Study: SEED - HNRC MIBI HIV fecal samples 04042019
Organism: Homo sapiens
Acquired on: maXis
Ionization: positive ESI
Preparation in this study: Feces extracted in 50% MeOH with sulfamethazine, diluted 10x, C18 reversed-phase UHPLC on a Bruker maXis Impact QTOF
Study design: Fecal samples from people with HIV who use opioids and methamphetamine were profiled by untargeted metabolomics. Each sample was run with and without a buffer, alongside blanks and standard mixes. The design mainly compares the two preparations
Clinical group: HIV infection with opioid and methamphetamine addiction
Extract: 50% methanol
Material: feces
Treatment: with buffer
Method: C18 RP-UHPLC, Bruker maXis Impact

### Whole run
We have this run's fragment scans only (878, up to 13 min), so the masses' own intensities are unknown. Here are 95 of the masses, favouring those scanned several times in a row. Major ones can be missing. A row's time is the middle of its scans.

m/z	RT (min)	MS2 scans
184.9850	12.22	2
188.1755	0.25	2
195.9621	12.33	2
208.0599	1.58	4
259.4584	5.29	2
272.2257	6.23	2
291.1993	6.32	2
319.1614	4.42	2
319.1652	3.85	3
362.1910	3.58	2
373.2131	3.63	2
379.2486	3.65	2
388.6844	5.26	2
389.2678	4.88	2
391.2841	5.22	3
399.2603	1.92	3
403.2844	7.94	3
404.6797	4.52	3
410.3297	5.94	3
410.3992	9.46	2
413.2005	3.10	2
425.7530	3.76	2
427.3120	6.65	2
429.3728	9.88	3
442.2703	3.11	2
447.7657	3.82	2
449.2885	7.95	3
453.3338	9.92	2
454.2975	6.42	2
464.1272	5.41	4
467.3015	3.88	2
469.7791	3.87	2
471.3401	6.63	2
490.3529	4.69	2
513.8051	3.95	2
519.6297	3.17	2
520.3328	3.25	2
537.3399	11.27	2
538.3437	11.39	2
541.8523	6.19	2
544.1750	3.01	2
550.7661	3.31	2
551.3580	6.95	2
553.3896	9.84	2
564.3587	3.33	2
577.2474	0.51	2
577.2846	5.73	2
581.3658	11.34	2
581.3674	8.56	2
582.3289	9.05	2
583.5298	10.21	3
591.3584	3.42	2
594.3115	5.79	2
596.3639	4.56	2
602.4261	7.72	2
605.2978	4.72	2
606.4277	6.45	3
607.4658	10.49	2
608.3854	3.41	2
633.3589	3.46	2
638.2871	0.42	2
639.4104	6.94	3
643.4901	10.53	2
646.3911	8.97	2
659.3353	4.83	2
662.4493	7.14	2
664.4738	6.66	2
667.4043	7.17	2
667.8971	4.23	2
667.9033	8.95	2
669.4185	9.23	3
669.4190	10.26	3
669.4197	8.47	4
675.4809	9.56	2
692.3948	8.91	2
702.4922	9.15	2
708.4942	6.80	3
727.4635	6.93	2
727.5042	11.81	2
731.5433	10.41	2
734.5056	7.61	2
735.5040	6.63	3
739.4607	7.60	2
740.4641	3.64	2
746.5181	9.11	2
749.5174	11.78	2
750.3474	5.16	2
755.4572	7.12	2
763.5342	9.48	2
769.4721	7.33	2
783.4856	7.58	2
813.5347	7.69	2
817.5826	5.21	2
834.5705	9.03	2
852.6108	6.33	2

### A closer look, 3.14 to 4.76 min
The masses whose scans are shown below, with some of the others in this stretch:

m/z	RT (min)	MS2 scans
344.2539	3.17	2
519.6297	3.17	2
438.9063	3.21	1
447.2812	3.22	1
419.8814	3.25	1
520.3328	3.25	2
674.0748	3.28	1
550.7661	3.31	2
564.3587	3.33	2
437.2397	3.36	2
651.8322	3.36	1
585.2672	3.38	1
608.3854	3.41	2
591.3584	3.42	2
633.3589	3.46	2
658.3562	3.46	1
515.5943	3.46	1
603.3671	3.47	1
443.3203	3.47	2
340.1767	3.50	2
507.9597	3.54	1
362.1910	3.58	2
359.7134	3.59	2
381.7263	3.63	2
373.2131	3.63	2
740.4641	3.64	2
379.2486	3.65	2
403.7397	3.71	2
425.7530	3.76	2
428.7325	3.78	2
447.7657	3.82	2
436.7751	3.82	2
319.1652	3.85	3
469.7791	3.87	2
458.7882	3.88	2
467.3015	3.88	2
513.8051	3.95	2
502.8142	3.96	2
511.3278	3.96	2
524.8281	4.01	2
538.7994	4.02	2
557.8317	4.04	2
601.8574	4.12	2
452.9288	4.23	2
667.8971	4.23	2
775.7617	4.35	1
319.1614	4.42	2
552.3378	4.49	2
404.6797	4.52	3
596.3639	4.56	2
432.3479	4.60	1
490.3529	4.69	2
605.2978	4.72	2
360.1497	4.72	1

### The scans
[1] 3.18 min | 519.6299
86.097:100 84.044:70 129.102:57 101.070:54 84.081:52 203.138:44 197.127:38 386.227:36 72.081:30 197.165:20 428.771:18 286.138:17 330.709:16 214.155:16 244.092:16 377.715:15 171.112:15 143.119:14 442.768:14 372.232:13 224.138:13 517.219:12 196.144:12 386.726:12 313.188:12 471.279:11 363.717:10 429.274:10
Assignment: Fragments with one fitting formula: 143.119 C7H15N2O+, 101.070 C4H9N2O+, 86.097 C5H12N+, 84.081 C5H10N+, 84.044 C4H6NO+, 72.081 C4H10N+. Commonly read as 86.097 (leucine or isoleucine immonium), 84.081 (lysine or pipecolate immonium), 84.044 (glutamate or glutamine fragment), though other structures fit. Formula: undetermined. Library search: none.

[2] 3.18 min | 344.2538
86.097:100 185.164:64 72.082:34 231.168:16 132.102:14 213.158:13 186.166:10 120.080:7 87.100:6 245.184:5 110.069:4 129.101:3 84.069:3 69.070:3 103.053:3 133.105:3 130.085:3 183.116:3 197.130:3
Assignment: Ion C17H34N3O4+, likely [M+H]+ of C17H33N3O4; structure open. Likely class: Polypeptides.
Structure candidates for C17H33N3O4 [M+H]+, most likely first:
- Val-Ile-Ile, CCC(C)C(NC(=O)C(NC(=O)C(N)C(C)C)C(C)CC)C(=O)O (0.06)
- Val-Ile-Leu, CCC(C)C(NC(=O)C(N)C(C)C)C(=O)NC(CC(C)C)C(=O)O (0.04)
- Val-Leu-Ile, CCC(C)C(NC(=O)C(CC(C)C)NC(=O)C(N)C(C)C)C(=O)O (0.03)
- not listed (0.87)
Peaks:
- 72.082 C4H10N+
- 86.097 C5H12N+
- 120.080 C8H10N+
- 132.102 C6H14NO2+
- 185.164 C10H21N2O+
- 213.158 C11H21N2O2+
- 245.184 C12H25N2O3+

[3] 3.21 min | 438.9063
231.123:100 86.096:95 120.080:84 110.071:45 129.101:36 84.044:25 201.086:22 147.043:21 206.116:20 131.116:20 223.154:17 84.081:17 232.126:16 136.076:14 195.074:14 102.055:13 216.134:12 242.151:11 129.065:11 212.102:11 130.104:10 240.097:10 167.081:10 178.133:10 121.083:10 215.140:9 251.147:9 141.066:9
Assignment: Fragments with one fitting formula: 136.076 C8H10NO+, 120.080 C8H10N+, 102.055 C4H8NO2+, 86.096 C5H12N+, 84.081 C5H10N+. Commonly read as 120.080 (phenylalanine immonium), 86.096 (leucine or isoleucine immonium), 84.081 (lysine or pipecolate immonium), though other structures fit. Formula: undetermined. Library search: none.

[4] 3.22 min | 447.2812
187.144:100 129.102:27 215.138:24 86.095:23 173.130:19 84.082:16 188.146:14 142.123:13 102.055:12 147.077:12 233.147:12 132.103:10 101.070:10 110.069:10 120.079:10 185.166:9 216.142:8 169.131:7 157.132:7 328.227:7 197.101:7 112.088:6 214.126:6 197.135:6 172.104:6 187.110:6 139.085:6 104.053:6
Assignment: Fragments with one fitting formula: 132.103 C6H14NO2+, 102.055 C4H8NO2+, 101.070 C4H9N2O+, 86.095 C5H12N+, 84.082 C5H10N+. Commonly read as 86.095 (leucine or isoleucine immonium), 84.082 (lysine or pipecolate immonium), though other structures fit. Formula: undetermined. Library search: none.

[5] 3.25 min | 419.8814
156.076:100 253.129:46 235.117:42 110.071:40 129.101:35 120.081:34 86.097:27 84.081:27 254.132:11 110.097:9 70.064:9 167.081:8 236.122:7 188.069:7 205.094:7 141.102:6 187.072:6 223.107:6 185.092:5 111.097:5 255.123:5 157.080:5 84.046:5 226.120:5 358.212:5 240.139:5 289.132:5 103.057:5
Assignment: Fragments with one fitting formula: 120.081 C8H10N+, 110.097 C7H12N+, 86.097 C5H12N+, 84.081 C5H10N+, 70.064 C4H8N+. Commonly read as 120.081 (phenylalanine immonium), 86.097 (leucine or isoleucine immonium), 84.081 (lysine or pipecolate immonium), though other structures fit. Formula: undetermined. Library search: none.

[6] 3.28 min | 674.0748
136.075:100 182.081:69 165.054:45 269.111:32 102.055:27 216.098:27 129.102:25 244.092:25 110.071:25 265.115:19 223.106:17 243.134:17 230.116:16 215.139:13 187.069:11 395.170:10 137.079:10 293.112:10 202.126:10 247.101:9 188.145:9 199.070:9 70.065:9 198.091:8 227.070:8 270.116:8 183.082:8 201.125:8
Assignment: Fragments with one fitting formula: 102.055 C4H8NO2+, 70.065 C4H8N+. Formula: undetermined. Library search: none.

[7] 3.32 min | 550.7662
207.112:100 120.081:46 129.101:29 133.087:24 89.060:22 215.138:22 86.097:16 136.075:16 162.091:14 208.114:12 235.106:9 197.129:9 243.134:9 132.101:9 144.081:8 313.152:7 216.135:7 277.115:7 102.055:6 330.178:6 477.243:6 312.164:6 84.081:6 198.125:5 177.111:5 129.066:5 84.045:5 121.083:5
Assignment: Fragments with one fitting formula: 144.081 C10H10N+, 120.081 C8H10N+, 102.055 C4H8NO2+, 89.060 C4H9O2+, 86.097 C5H12N+, 84.081 C5H10N+. Commonly read as 120.081 (phenylalanine immonium), 89.060 (polyethylene glycol unit), 86.097 (leucine or isoleucine immonium), though other structures fit. Formula: undetermined. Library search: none.

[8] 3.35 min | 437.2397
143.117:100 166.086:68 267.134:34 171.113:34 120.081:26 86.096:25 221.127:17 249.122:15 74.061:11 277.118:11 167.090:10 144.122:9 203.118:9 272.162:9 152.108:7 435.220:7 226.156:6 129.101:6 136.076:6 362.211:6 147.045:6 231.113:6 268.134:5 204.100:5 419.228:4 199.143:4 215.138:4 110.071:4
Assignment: Ion C21H33N4O6+, likely [M+H]+ of C21H32N4O6; structure open. Likely class: Polypeptides.
Structure candidates for C21H32N4O6 [M+H]+, most likely first:
- CC(C)CC(NC(=O)CN)C(=O)NC(C(=O)NC(Cc1ccccc1)C(=O)O)C(C)O (in silico) (0.12)
- CCC(C)C(NC(=O)CN)C(=O)NC(C(=O)NC(Cc1ccccc1)C(=O)O)C(C)O (in silico) (0.04)
- not listed (0.84)
Peaks:
- 74.061 C3H8NO+
- 86.096 C5H12N+
- 120.081 C8H10N+
- 129.101 C6H13N2O+
- 136.076 C8H10NO+
- 143.117 C7H15N2O+
- 166.086 C9H12NO2+
- 171.113 C8H15N2O2+
- 199.143 C10H19N2O2+
- 203.118 C12H15N2O+
- 215.138 C10H19N2O3+
- 221.127 C12H17N2O2+
- 231.113 C13H15N2O2+
- 249.122 C13H17N2O3+
- 267.134 C13H19N2O4+
- 277.118 C14H17N2O4+
- 419.228 C21H31N4O5+

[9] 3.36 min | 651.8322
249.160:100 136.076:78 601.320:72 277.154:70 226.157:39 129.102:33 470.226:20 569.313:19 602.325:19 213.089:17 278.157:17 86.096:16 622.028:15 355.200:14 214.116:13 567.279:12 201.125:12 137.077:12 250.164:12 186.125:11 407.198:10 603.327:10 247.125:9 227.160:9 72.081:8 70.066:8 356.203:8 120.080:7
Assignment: Fragments with one fitting formula: 136.076 C8H10NO+, 86.096 C5H12N+, 72.081 C4H10N+, 70.066 C4H8N+. Commonly read as 136.076 (tyrosine immonium), 86.096 (leucine or isoleucine immonium), though other structures fit. Formula: undetermined. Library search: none.

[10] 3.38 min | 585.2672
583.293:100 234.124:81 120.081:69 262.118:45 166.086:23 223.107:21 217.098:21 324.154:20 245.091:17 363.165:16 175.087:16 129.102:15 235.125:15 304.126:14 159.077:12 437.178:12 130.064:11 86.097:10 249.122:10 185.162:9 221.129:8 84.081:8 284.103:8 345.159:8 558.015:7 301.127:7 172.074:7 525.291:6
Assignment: Best ion formula, uncertain: C28H37N6O8+.
Peaks:
- 84.081 C5H10N+
- 86.097 C5H12N+
- 120.081 C8H10N+
- 129.102 C6H13N2O+
- 130.064 C9H8N+
- 159.077 C6H11N2O3+
- 166.086 C9H12NO2+
- 175.087 C10H11N2O+
- 217.098 C12H13N2O2+
- 221.129 C12H17N2O2+
- 223.107 C11H15N2O3+
- 234.124 C12H16N3O2+
- 245.091 C13H13N2O3+
- 249.122 C13H17N2O3+
- 262.118 C13H16N3O3+
- 284.103 C15H14N3O3+
- 304.126 C10H18N5O6+
- 324.154 C15H22N3O5+
- 345.159 C22H21N2O2+
- 363.165 C17H23N4O5+

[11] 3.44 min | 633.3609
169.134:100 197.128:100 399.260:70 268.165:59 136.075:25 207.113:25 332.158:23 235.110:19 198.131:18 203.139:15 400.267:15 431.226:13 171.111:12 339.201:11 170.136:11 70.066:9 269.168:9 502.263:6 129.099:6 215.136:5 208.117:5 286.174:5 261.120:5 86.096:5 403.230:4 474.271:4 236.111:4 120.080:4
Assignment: Ion C31H49N6O8+, likely [M+H]+ of C31H48N6O8; structure open. Likely class: Polypeptides.
Peaks:
- 70.066 C4H8N+
- 86.096 C5H12N+
- 136.075 C8H10NO+
- 169.134 C9H17N2O+
- 197.128 C10H17N2O2+
- 203.139 C9H19N2O3+
- 207.113 C11H15N2O2+
- 268.165 C13H22N3O3+
- 399.260 C19H35N4O5+
- 502.263 C25H36N5O6+

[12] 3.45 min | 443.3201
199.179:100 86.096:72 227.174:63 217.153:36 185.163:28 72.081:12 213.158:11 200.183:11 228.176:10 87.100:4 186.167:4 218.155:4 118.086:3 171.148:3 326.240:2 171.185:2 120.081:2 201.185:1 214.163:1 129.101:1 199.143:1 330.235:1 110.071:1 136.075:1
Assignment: Ion C22H43N4O5+, likely [M+H]+ of C22H42N4O5; structure open. Likely class: Polypeptides.
Structure candidates for C22H42N4O5 [M+H]+, most likely first:
- CCC(C)C(N)C(=O)NC(C(=O)NC(C(=O)NC(C(=O)O)C(C)C)C(C)C)C(C)CC (0.20)
- CCC(C)C(NC(=O)C(N)CC(C)C)C(=O)NC(C(=O)NC(C(=O)O)C(C)C)C(C)C (in silico) (0.07)
- CCC(C)C(N)C(=O)NC(CC(C)C)C(=O)NC(C(=O)NC(C(=O)O)C(C)C)C(C)C (in silico) (0.04)
- not listed (0.69)
Peaks:
- 72.081 C4H10N+
- 86.096 C5H12N+
- 185.163 C10H21N2O+
- 199.179 C11H23N2O+
- 213.158 C11H21N2O2+
- 217.153 C10H21N2O3+
- 227.174 C12H23N2O2+

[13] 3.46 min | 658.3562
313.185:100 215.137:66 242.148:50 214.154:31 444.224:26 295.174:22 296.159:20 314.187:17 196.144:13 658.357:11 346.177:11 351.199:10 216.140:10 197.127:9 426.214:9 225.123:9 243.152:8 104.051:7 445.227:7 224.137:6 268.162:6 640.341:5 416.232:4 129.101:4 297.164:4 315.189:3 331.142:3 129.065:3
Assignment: Ion C29H52N7O8S+, likely [M+H]+ of C29H51N7O8S; structure open. Likely class: Carboxylic acids and derivatives.
Peaks:
- 104.051 C4H10NS+
- 129.101 C6H13N2O+
- 196.144 C10H18N3O+
- 214.154 C10H20N3O2+
- 225.123 C11H17N2O3+
- 268.162 C8H22N5O5+
- 658.357 C29H52N7O8S+ (precursor)

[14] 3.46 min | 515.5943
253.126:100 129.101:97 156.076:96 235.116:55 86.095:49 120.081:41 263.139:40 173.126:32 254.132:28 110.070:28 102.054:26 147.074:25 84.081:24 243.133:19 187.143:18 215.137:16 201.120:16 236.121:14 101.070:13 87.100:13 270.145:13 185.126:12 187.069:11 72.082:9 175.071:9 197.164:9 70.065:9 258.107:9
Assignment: Fragments with one fitting formula: 120.081 C8H10N+, 102.054 C4H8NO2+, 101.070 C4H9N2O+, 84.081 C5H10N+, 72.082 C4H10N+, 70.065 C4H8N+. Commonly read as 120.081 (phenylalanine immonium), 84.081 (lysine or pipecolate immonium), though other structures fit. Formula: undetermined. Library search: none.

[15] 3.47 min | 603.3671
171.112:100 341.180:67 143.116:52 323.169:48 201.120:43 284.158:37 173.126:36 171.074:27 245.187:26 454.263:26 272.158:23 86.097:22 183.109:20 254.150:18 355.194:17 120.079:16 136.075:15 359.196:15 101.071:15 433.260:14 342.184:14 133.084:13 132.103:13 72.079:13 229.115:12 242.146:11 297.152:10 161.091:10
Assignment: Ion C27H51N6O9+, likely [M+H]+ of C27H50N6O9; structure open. Likely class: Carboxylic acids and derivatives.
Peaks:
- 86.097 C5H12N+
- 101.071 C4H9N2O+
- 132.103 C6H14NO2+
- 136.075 C8H10NO+
- 161.091 C6H13N2O3+
- 171.074 C5H9N5O2+•
- 171.112 C8H15N2O2+
- 183.109 C4H15N4O4+
- 229.115 C5H17N4O6+
- 242.146 C6H20N5O5+
- 245.187 C12H25N2O3+
- 254.150 C12H20N3O3+
- 454.263 C21H36N5O6+

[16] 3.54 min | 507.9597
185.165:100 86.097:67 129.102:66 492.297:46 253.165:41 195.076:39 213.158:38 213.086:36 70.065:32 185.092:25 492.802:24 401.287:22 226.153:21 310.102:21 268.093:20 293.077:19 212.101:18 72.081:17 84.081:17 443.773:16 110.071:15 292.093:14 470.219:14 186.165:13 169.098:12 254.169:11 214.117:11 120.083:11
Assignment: Fragments with one fitting formula: 86.097 C5H12N+, 84.081 C5H10N+, 72.081 C4H10N+, 70.065 C4H8N+. Commonly read as 86.097 (leucine or isoleucine immonium), 84.081 (lysine or pipecolate immonium), 70.065 (proline immonium), though other structures fit. Formula: undetermined. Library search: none.

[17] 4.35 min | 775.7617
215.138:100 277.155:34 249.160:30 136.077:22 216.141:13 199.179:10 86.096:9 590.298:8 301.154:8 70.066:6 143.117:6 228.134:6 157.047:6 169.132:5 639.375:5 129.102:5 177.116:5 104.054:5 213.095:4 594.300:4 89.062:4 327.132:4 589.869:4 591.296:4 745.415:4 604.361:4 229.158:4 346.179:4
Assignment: Fragments with one fitting formula: 86.096 C5H12N+, 70.066 C4H8N+. Formula: undetermined. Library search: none.

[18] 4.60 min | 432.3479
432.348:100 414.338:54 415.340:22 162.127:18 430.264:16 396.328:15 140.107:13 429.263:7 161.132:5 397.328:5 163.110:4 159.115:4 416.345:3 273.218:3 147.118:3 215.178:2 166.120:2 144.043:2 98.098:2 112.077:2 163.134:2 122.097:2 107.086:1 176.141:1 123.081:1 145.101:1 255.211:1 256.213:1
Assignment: Ion C27H46NO3+, likely [M+H]+ of C27H45NO3; structure open. Likely class: Steroids and steroid derivatives.
Peaks:
- 140.107 C8H14NO+
- 161.132 C12H17+
- 162.127 C11H16N+
- 163.110 C11H15O+
- 215.178 C16H23+
- 396.328 C27H42NO+
- 414.338 C27H44NO2+
- 432.348 C27H46NO3+ (precursor)

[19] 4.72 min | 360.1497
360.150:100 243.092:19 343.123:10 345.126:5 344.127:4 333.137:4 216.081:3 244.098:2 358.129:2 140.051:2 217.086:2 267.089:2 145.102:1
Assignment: Ion C25H18N3+, likely [M+H]+ of C25H17N3; structure open.
Structure candidates for C25H17N3 [M+H]+, most likely first:
- Turbomycin A, C1=Nc2ccccc2C1=C(c1c[nH]c2ccccc12)c1c[nH]c2ccccc12 (0.25)
- 2,3-bis(1H-indol-3-yl)quinoline, c1ccc2nc(-c3c[nH]c4ccccc34)c(-c3c[nH]c4ccccc34)cc2c1 (0.05)
- 2-[bis(1H-indol-2-yl)methylidene]indole, C1=c2ccccc2=NC1=C(c1cc2ccccc2[nH]1)c1cc2ccccc2[nH]1 (0.04)
- not listed (0.66)
Peaks:
- 216.081 C16H10N+
- 243.092 C17H11N2+
- 333.137 C24H17N2+
- 343.123 C25H15N2+
- 345.126 C24H15N3+•
- 360.150 C25H18N3+ (precursor)

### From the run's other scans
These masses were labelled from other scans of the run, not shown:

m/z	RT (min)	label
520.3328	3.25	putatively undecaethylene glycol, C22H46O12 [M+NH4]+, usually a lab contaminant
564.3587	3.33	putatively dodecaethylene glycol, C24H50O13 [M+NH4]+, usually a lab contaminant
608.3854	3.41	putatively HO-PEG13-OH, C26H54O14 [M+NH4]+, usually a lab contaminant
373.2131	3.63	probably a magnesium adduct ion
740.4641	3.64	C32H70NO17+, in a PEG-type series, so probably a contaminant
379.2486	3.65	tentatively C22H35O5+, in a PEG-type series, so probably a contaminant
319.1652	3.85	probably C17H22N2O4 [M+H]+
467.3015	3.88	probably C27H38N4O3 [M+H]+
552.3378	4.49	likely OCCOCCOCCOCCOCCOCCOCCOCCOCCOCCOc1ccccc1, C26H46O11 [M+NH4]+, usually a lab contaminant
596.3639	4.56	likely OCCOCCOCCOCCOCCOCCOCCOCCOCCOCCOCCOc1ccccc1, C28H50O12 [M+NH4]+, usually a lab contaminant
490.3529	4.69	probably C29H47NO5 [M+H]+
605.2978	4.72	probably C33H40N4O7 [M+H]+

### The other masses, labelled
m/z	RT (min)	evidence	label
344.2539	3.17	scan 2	probably C17H33N3O4 [M+H]+
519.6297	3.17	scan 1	not assigned
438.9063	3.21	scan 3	not assigned
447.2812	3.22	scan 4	not assigned
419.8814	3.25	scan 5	not assigned
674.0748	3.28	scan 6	not assigned
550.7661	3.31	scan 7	not assigned
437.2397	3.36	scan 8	probably C21H32N4O6 [M+H]+
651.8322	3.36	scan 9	not assigned
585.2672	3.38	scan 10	tentatively C28H37N6O8+
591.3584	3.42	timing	probably [M+H]+ of the molecule that gives 608.3854 (putatively HO-PEG13-OH), usually a lab contaminant
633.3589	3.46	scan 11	probably C31H48N6O8 [M+H]+
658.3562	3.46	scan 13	probably C29H51N7O8S [M+H]+
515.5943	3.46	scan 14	not assigned
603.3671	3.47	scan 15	probably C27H50N6O9 [M+H]+
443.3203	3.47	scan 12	probably C22H42N4O5 [M+H]+
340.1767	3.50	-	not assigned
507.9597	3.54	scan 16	not assigned
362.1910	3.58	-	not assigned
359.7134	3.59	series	likely an ethoxylated polymer, in a series 44.026 Da apart in neutral mass
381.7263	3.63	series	likely an ethoxylated polymer, in a series 44.026 Da apart in neutral mass
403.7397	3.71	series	likely an ethoxylated polymer, in a series 44.026 Da apart in neutral mass
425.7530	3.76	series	likely an ethoxylated polymer, in a series 44.026 Da apart in neutral mass
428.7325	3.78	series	likely an ethoxylated polymer, in a series 44.026 Da apart in neutral mass
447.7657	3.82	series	likely an ethoxylated polymer, in a series 44.026 Da apart in neutral mass
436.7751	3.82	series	likely an ethoxylated polymer, in a series 44.026 Da apart in neutral mass
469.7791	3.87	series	likely an ethoxylated polymer, in a series 44.026 Da apart in neutral mass
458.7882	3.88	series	likely an ethoxylated polymer, in a series 44.026 Da apart in neutral mass
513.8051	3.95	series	likely an ethoxylated polymer, in a series 44.026 Da apart in neutral mass
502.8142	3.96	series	likely an ethoxylated polymer, in a series 44.026 Da apart in neutral mass
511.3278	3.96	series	likely an ethoxylated polymer, in a series 44.026 Da apart in neutral mass
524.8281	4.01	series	likely an ethoxylated polymer, in a series 44.026 Da apart in neutral mass
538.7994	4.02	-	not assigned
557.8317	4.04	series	likely an ethoxylated polymer, in a series 44.026 Da apart in neutral mass
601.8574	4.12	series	likely an ethoxylated polymer, in a series 44.026 Da apart in neutral mass
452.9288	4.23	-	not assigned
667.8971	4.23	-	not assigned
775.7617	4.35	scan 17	not assigned
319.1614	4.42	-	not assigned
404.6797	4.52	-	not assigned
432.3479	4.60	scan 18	probably C27H45NO3 [M+H]+
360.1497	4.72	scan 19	probably C25H17N3 [M+H]+

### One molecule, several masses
- At 3.41 min, 2 masses probably come from one molecule, putatively HO-PEG13-OH (C26H54O14), usually a lab contaminant: 608.3854 [M+NH4]+ and 591.3584 [M+H]+.